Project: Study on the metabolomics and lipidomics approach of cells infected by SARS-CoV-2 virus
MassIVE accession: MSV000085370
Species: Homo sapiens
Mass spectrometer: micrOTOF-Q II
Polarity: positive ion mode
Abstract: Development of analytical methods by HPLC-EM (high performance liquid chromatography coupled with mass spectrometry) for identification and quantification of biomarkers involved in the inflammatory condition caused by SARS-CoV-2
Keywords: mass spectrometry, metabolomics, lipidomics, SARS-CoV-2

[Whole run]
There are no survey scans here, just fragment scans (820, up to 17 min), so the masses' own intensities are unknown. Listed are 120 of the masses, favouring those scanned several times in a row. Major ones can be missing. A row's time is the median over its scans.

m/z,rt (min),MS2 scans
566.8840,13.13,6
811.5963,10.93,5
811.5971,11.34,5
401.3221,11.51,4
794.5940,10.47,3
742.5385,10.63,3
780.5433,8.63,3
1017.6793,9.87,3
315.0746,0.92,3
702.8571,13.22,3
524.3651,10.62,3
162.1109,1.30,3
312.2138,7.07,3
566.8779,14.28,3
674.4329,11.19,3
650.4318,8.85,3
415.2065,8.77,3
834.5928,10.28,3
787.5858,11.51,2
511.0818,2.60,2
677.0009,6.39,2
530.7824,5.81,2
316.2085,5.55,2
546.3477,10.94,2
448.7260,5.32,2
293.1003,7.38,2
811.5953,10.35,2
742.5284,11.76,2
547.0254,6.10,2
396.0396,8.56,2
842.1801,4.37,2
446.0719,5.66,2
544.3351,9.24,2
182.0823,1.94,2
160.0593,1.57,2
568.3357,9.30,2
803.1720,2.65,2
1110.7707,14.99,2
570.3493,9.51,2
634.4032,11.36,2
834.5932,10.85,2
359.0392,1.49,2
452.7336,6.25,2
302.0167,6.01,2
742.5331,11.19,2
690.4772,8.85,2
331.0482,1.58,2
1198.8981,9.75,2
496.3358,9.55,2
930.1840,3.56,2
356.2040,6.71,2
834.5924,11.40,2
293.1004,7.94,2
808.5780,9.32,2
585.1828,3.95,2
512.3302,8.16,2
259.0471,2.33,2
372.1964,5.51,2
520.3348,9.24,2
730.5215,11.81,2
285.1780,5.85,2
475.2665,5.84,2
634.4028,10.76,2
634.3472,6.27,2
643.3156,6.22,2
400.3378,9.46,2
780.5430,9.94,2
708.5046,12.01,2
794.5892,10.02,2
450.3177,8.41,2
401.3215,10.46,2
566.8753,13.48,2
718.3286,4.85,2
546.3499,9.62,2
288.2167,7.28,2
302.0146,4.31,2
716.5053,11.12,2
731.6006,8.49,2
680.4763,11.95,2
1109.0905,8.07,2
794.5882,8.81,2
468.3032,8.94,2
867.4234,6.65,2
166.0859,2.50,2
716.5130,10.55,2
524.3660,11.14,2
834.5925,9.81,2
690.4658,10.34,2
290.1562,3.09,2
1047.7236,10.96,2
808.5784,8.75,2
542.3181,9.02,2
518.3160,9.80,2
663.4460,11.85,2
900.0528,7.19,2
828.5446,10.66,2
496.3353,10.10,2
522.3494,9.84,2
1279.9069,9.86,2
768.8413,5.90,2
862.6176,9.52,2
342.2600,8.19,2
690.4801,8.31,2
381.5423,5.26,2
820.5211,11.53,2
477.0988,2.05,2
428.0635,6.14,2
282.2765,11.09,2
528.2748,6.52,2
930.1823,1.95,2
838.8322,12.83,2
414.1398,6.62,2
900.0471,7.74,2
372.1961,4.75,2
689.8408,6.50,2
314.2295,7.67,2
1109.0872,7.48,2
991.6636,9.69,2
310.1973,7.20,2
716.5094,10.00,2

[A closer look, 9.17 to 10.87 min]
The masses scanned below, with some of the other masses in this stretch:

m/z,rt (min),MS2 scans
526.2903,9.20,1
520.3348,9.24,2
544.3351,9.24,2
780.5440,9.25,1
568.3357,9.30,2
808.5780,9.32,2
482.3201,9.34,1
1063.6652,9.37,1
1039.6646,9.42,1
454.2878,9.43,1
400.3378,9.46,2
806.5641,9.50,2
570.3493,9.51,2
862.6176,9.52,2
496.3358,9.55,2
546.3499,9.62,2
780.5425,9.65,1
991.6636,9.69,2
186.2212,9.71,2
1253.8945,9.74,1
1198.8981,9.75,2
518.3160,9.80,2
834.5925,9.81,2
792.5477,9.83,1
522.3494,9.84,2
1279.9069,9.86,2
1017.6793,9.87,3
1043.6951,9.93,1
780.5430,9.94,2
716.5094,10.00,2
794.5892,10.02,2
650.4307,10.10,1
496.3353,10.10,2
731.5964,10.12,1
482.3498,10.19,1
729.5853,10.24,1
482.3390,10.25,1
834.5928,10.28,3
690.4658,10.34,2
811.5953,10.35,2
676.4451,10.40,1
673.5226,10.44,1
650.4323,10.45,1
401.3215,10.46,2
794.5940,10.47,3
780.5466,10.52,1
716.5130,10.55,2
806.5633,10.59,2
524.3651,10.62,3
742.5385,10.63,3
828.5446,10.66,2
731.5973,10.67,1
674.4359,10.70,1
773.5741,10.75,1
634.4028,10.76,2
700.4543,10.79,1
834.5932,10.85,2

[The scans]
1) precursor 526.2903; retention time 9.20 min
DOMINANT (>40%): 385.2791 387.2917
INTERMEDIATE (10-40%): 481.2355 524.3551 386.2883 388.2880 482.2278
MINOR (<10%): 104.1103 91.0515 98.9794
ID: Ion formula probably C27H45NO7P+.

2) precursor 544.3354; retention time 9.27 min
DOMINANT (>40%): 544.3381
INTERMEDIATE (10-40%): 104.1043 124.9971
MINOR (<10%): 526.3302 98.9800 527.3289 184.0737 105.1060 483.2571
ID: Composition C28H51NO7P+; not identified further. This scan alone may not settle the call.

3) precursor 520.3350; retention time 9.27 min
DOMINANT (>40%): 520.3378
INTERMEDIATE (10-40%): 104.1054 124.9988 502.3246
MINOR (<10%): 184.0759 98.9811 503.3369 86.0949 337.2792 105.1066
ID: A weak lead: LPC 18:2, C26H50NO7P, [M+H]+.
Peaks:
  m/z 86.0949 C5H12N+
  m/z 104.1054 C5H14NO+
  m/z 124.9988 C2H6O4P+
  m/z 502.3246 C26H49NO6P+ (H2O lost)
  m/z 520.3378 C26H51NO7P+ (precursor)

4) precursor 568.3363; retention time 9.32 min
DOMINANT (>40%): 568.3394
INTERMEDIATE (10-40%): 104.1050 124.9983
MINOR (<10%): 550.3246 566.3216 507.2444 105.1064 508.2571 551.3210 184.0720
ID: Composition C30H51NO7P+; not identified further.

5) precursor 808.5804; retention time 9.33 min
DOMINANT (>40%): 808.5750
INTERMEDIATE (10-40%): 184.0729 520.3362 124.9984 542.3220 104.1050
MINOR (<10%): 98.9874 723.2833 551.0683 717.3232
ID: Fragments are those of a phosphatidylcholine. Mass fits PC 38:5, C46H82NO8P, as [M+H]+.
Peaks:
  m/z 124.9984 C2H6O4P+
  m/z 184.0729 C5H15NO4P+
  m/z 520.3362 C26H51NO7P+
  m/z 542.3220 C28H49NO7P+
  m/z 808.5750 C46H83NO8P+ (precursor)

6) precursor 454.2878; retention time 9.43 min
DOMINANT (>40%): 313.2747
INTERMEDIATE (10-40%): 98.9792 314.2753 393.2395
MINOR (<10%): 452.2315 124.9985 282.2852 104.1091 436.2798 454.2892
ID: LPE 16:0, C21H44NO7P, [M+H]+; lysophosphatidylethanolamine by its class-specific fragments.
Peaks:
  m/z 393.2395 C19H38O6P+ (C2H7NO lost)
  m/z 436.2798 C21H43NO6P+ (H2O lost)
  m/z 454.2892 C21H45NO7P+ (precursor)

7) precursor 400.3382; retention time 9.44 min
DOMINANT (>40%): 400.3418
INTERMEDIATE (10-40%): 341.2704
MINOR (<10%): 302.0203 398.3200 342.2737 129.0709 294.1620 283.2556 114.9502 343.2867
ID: Composition C23H46NO4+; not identified further.

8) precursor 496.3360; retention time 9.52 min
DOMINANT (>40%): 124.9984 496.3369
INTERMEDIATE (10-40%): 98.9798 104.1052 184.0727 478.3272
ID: Composition C24H51NO7P+; not identified further.
Peaks:
  m/z 124.9984 C2H6O4P+
  m/z 184.0727 C5H15NO4P+
  m/z 478.3272 C24H49NO6P+ (H2O lost)
  m/z 496.3369 C24H51NO7P+ (precursor)

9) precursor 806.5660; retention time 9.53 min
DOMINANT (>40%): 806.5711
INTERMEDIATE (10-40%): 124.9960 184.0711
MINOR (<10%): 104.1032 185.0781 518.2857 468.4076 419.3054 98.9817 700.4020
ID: Lipid: PC 38:6 (C46H80NO8P, [M+H]+).
Peaks:
  m/z 184.0711 C5H15NO4P+
  m/z 518.2857 C25H45NO8P+
  m/z 806.5711 C46H81NO8P+ (precursor)

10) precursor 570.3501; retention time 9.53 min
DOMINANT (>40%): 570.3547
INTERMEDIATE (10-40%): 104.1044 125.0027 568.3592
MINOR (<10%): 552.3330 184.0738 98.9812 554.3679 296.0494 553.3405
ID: Composition C30H53NO7P+; not identified further.

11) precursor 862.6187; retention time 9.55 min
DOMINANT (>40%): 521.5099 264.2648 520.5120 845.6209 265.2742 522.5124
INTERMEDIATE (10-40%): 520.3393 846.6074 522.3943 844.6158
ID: Composition C46H88NO13+; not identified further. This scan alone may not settle the call.

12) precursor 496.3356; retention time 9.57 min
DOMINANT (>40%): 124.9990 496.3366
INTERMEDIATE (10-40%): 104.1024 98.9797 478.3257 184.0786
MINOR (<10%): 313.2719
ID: Composition C24H51NO7P+; not identified further.
Peaks:
  m/z 124.9990 C2H6O4P+
  m/z 313.2719 C19H37O3+
  m/z 478.3257 C24H49NO6P+ (H2O lost)
  m/z 496.3366 C24H51NO7P+ (precursor)

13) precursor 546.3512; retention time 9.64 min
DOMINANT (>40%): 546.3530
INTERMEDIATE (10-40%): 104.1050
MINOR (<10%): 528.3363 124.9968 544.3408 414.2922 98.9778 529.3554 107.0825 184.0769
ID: Composition C28H53NO7P+; not identified further.

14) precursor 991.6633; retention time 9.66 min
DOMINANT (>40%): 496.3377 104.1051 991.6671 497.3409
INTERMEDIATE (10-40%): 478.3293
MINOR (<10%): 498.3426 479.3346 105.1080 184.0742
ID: Composition C48H101N2O14P2+; not identified further. Likely class: Glycerophospholipids.

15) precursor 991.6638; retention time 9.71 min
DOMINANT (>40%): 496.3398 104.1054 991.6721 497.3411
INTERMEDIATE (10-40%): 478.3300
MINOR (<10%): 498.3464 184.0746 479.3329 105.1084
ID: Ion formula probably C48H101N2O14P2+.
Peaks:
  m/z 104.1054 C5H14NO+
  m/z 184.0746 C12H10NO+
  m/z 478.3300 C31H44NO3+
  m/z 991.6721 C48H101N2O14P2+ (precursor)

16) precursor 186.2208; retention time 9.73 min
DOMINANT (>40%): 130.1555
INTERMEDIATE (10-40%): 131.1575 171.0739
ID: Ion formula probably C12H28N+. Much of the strong signal is not assigned to this ion.

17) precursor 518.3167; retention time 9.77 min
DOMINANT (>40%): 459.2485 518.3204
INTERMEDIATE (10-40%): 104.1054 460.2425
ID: Composition C24H50NNaO7P+; not identified further. This scan alone may not settle the call.

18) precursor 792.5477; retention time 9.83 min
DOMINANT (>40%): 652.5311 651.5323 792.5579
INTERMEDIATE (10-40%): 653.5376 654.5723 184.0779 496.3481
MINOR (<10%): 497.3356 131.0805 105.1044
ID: Composition C45H79NO8P+; not identified further.
Peaks:
  m/z 497.3356 C28H50O5P+
  m/z 651.5323 C43H71O4+
  m/z 792.5579 C45H79NO8P+ (precursor)

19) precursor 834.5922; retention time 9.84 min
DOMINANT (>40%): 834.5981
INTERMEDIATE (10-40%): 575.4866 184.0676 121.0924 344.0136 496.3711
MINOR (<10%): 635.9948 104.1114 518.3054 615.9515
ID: Ion formula probably C48H85NO8P+.

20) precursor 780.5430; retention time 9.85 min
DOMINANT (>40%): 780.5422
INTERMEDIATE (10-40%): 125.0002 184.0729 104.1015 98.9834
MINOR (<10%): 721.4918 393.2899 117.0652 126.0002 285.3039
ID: Level 3: PC 36:5 | C44H78NO8P | [M+H]+.
Peaks:
  m/z 98.9834 H4O4P+
  m/z 184.0729 C5H15NO4P+
  m/z 780.5422 C44H79NO8P+ (precursor)

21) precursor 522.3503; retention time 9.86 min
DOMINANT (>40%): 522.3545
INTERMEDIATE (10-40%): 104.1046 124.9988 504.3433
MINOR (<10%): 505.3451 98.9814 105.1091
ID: Composition C26H53NO7P+; not identified further.

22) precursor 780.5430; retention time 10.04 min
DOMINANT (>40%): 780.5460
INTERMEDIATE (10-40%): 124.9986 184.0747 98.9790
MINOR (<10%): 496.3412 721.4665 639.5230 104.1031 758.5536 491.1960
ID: Ion formula probably C44H79NO8P+.
Peaks:
  m/z 124.9986 C2H6O4P+
  m/z 184.0747 C12H10NO+
  m/z 780.5460 C44H79NO8P+ (precursor)

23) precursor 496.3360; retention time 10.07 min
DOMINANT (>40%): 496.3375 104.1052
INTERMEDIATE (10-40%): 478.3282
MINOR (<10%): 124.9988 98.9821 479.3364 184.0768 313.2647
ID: Composition C24H51NO7P+; not identified further.

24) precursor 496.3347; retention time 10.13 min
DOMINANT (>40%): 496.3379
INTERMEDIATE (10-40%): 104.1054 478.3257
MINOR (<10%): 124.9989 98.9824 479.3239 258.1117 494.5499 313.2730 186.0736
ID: Composition C24H51NO7P+; not identified further. Likely class: Glycerophospholipids.
Peaks:
  m/z 104.1054 C5H14NO+
  m/z 124.9989 C2H6O4P+
  m/z 313.2730 C19H37O3+
  m/z 478.3257 C24H49NO6P+ (H2O lost)
  m/z 496.3379 C24H51NO7P+ (precursor)

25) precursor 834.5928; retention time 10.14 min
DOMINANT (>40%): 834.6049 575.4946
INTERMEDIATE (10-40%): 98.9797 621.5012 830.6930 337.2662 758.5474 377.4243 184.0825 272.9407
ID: Ion formula probably C48H85NO8P+. This scan alone may not settle the call.

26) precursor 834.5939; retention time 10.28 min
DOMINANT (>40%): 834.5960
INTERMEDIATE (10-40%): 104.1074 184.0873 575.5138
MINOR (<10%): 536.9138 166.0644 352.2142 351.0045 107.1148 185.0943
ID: Ion formula probably C48H85NO8P+. This scan alone may not settle the call.

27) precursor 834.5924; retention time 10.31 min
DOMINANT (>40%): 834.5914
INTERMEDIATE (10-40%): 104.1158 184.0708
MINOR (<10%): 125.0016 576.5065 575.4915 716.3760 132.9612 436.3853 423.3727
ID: phosphatidylcholine; PC 40:6; C48H84NO8P; [M+H]+.
Peaks:
  m/z 576.5065 C33H71NO4P+
  m/z 834.5914 C48H85NO8P+ (precursor)

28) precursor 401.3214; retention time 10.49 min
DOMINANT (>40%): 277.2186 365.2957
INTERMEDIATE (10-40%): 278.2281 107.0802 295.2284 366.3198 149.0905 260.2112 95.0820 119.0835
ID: Low-mass fragments fit 149.0905 C5H13N2O3+, 107.0802 C3H11N2O2+.

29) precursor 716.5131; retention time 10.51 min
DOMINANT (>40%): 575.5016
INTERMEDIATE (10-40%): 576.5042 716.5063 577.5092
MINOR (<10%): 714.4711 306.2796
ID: phosphatidylethanolamine; PE 34:2; C39H74NO8P; [M+H]+.
Peaks:
  m/z 575.5016 C37H67O4+

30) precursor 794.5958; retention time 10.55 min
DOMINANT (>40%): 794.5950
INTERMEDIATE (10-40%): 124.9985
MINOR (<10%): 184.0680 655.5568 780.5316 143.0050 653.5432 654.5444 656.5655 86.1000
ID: A weak lead: PC O-38:5, C46H84NO7P, [M+H]+.

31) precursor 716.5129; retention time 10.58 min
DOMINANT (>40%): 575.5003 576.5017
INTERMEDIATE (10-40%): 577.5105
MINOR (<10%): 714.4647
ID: Fragments are those of a phosphatidylethanolamine. Mass fits PE 34:2, C39H74NO8P, as [M+H]+.
Peaks:
  m/z 575.5003 C37H67O4+

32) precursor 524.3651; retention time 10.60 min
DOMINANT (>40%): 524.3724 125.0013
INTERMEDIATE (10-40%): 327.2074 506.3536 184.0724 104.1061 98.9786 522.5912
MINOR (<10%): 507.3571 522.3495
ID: Level 3: LPC 18:0 | C26H54NO7P | [M+H]+.
Peaks:
  m/z 104.1061 C5H14NO+
  m/z 184.0724 C5H15NO4P+
  m/z 524.3724 C26H55NO7P+ (precursor)

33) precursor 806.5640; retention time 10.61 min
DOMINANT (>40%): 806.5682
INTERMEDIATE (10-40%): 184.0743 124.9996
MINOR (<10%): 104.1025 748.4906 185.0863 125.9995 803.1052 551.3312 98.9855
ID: C46H81NO8P+; most likely C46H80NO8P as [M+H]+. No structure assigned. Likely class: Glycerophospholipids.
Peaks:
  m/z 124.9996 C2H6O4P+
  m/z 748.4906 C42H71NO8P+ (C4H10 lost)
  m/z 806.5682 C46H81NO8P+ (precursor)

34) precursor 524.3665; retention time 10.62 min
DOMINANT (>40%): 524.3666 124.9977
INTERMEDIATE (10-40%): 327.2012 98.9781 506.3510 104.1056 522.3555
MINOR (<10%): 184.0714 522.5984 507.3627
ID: Composition C26H55NO7P+; not identified further. This scan alone may not settle the call.

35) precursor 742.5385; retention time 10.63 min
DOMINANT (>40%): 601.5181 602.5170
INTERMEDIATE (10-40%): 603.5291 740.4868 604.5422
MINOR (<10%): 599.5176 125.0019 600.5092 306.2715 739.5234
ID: Composition C41H77NO8P+; not identified further.
Peaks:
  m/z 600.5092 C35H71NO4P+
  m/z 601.5181 C39H69O4+
  m/z 603.5291 C39H71O4+

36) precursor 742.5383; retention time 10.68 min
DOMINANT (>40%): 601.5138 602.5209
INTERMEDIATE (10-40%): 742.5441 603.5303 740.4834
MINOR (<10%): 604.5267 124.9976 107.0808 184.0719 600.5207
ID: Composition C41H77NO8P+; not identified further. Likely class: Glycerophospholipids.
Peaks:
  m/z 184.0719 C5H15NO4P+
  m/z 601.5138 C39H69O4+
  m/z 602.5209 C35H73NO4P+
  m/z 603.5303 C39H71O4+

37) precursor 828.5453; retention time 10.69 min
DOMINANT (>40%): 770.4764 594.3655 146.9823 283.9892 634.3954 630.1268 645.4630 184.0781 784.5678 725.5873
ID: A weak lead: PC 38:6, C46H80NO8P, [M+Na]+. This ion alone may not settle the call.
Peaks:
  m/z 146.9823 C4H4O4P+
  m/z 594.3655 C34H54NNaO4P+
  m/z 770.4764 C43H72NaO8P+•

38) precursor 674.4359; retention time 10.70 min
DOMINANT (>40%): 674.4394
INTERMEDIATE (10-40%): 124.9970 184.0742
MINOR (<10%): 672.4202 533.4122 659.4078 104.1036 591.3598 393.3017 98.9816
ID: Ion formula probably C35H65NO9P+.

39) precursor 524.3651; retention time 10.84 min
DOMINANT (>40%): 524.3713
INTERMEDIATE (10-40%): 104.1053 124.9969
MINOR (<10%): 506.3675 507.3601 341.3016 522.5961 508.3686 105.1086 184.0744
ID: Composition C26H55NO7P+; not identified further.

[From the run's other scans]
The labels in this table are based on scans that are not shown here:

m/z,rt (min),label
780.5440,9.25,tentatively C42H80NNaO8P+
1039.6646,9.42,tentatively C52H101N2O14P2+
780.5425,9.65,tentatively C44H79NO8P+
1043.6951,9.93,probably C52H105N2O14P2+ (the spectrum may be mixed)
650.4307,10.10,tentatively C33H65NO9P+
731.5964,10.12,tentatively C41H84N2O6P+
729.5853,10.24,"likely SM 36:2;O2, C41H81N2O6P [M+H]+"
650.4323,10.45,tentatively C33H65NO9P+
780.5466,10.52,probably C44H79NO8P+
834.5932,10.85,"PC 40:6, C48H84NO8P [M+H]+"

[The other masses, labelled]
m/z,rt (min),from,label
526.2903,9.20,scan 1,tentatively C27H45NO7P+
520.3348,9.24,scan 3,"tentatively LPC 18:2, C26H50NO7P [M+H]+"
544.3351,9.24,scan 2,probably C28H51NO7P+
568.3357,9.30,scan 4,probably C30H51NO7P+
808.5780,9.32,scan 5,"PC 38:5, C46H82NO8P [M+H]+"
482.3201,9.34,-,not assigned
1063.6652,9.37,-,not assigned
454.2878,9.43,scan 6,"LPE 16:0, C21H44NO7P [M+H]+"
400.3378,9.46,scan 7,probably C23H46NO4+
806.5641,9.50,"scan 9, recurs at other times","PC 38:6, C46H80NO8P [M+H]+ (perhaps background, or a peak's tail)"
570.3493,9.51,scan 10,probably C30H53NO7P+
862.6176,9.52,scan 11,probably C46H88NO13+
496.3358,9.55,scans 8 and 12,C24H51NO7P+
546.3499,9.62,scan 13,probably C28H53NO7P+
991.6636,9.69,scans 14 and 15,C48H101N2O14P2+
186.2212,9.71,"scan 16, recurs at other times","tentatively C12H28N+ (the spectrum may be mixed) (perhaps background, or a peak's tail)"
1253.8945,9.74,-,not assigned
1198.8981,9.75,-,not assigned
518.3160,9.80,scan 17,probably C24H50NNaO7P+
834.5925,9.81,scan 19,tentatively C48H85NO8P+
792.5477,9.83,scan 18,C45H79NO8P+
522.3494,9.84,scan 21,probably C26H53NO7P+
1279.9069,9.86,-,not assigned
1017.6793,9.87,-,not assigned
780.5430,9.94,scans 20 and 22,"PC 36:5, C44H78NO8P [M+H]+"
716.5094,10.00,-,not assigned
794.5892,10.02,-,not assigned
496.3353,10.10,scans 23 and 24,probably C24H51NO7P+
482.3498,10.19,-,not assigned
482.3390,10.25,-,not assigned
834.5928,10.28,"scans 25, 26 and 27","PC 40:6, C48H84NO8P [M+H]+"
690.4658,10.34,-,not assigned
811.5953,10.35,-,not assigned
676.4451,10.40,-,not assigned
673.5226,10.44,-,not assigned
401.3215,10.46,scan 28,not assigned
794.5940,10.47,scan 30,"tentatively PC O-38:5, C46H84NO7P [M+H]+"
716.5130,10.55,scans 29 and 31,"PE 34:2, C39H74NO8P [M+H]+"
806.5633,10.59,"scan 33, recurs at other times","probably C46H80NO8P [M+H]+ (perhaps background, or a peak's tail)"
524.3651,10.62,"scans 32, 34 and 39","LPC 18:0, C26H54NO7P [M+H]+"
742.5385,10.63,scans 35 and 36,C41H77NO8P+
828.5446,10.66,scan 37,"tentatively PC 38:6, C46H80NO8P [M+Na]+"
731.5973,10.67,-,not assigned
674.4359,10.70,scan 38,tentatively C35H65NO9P+
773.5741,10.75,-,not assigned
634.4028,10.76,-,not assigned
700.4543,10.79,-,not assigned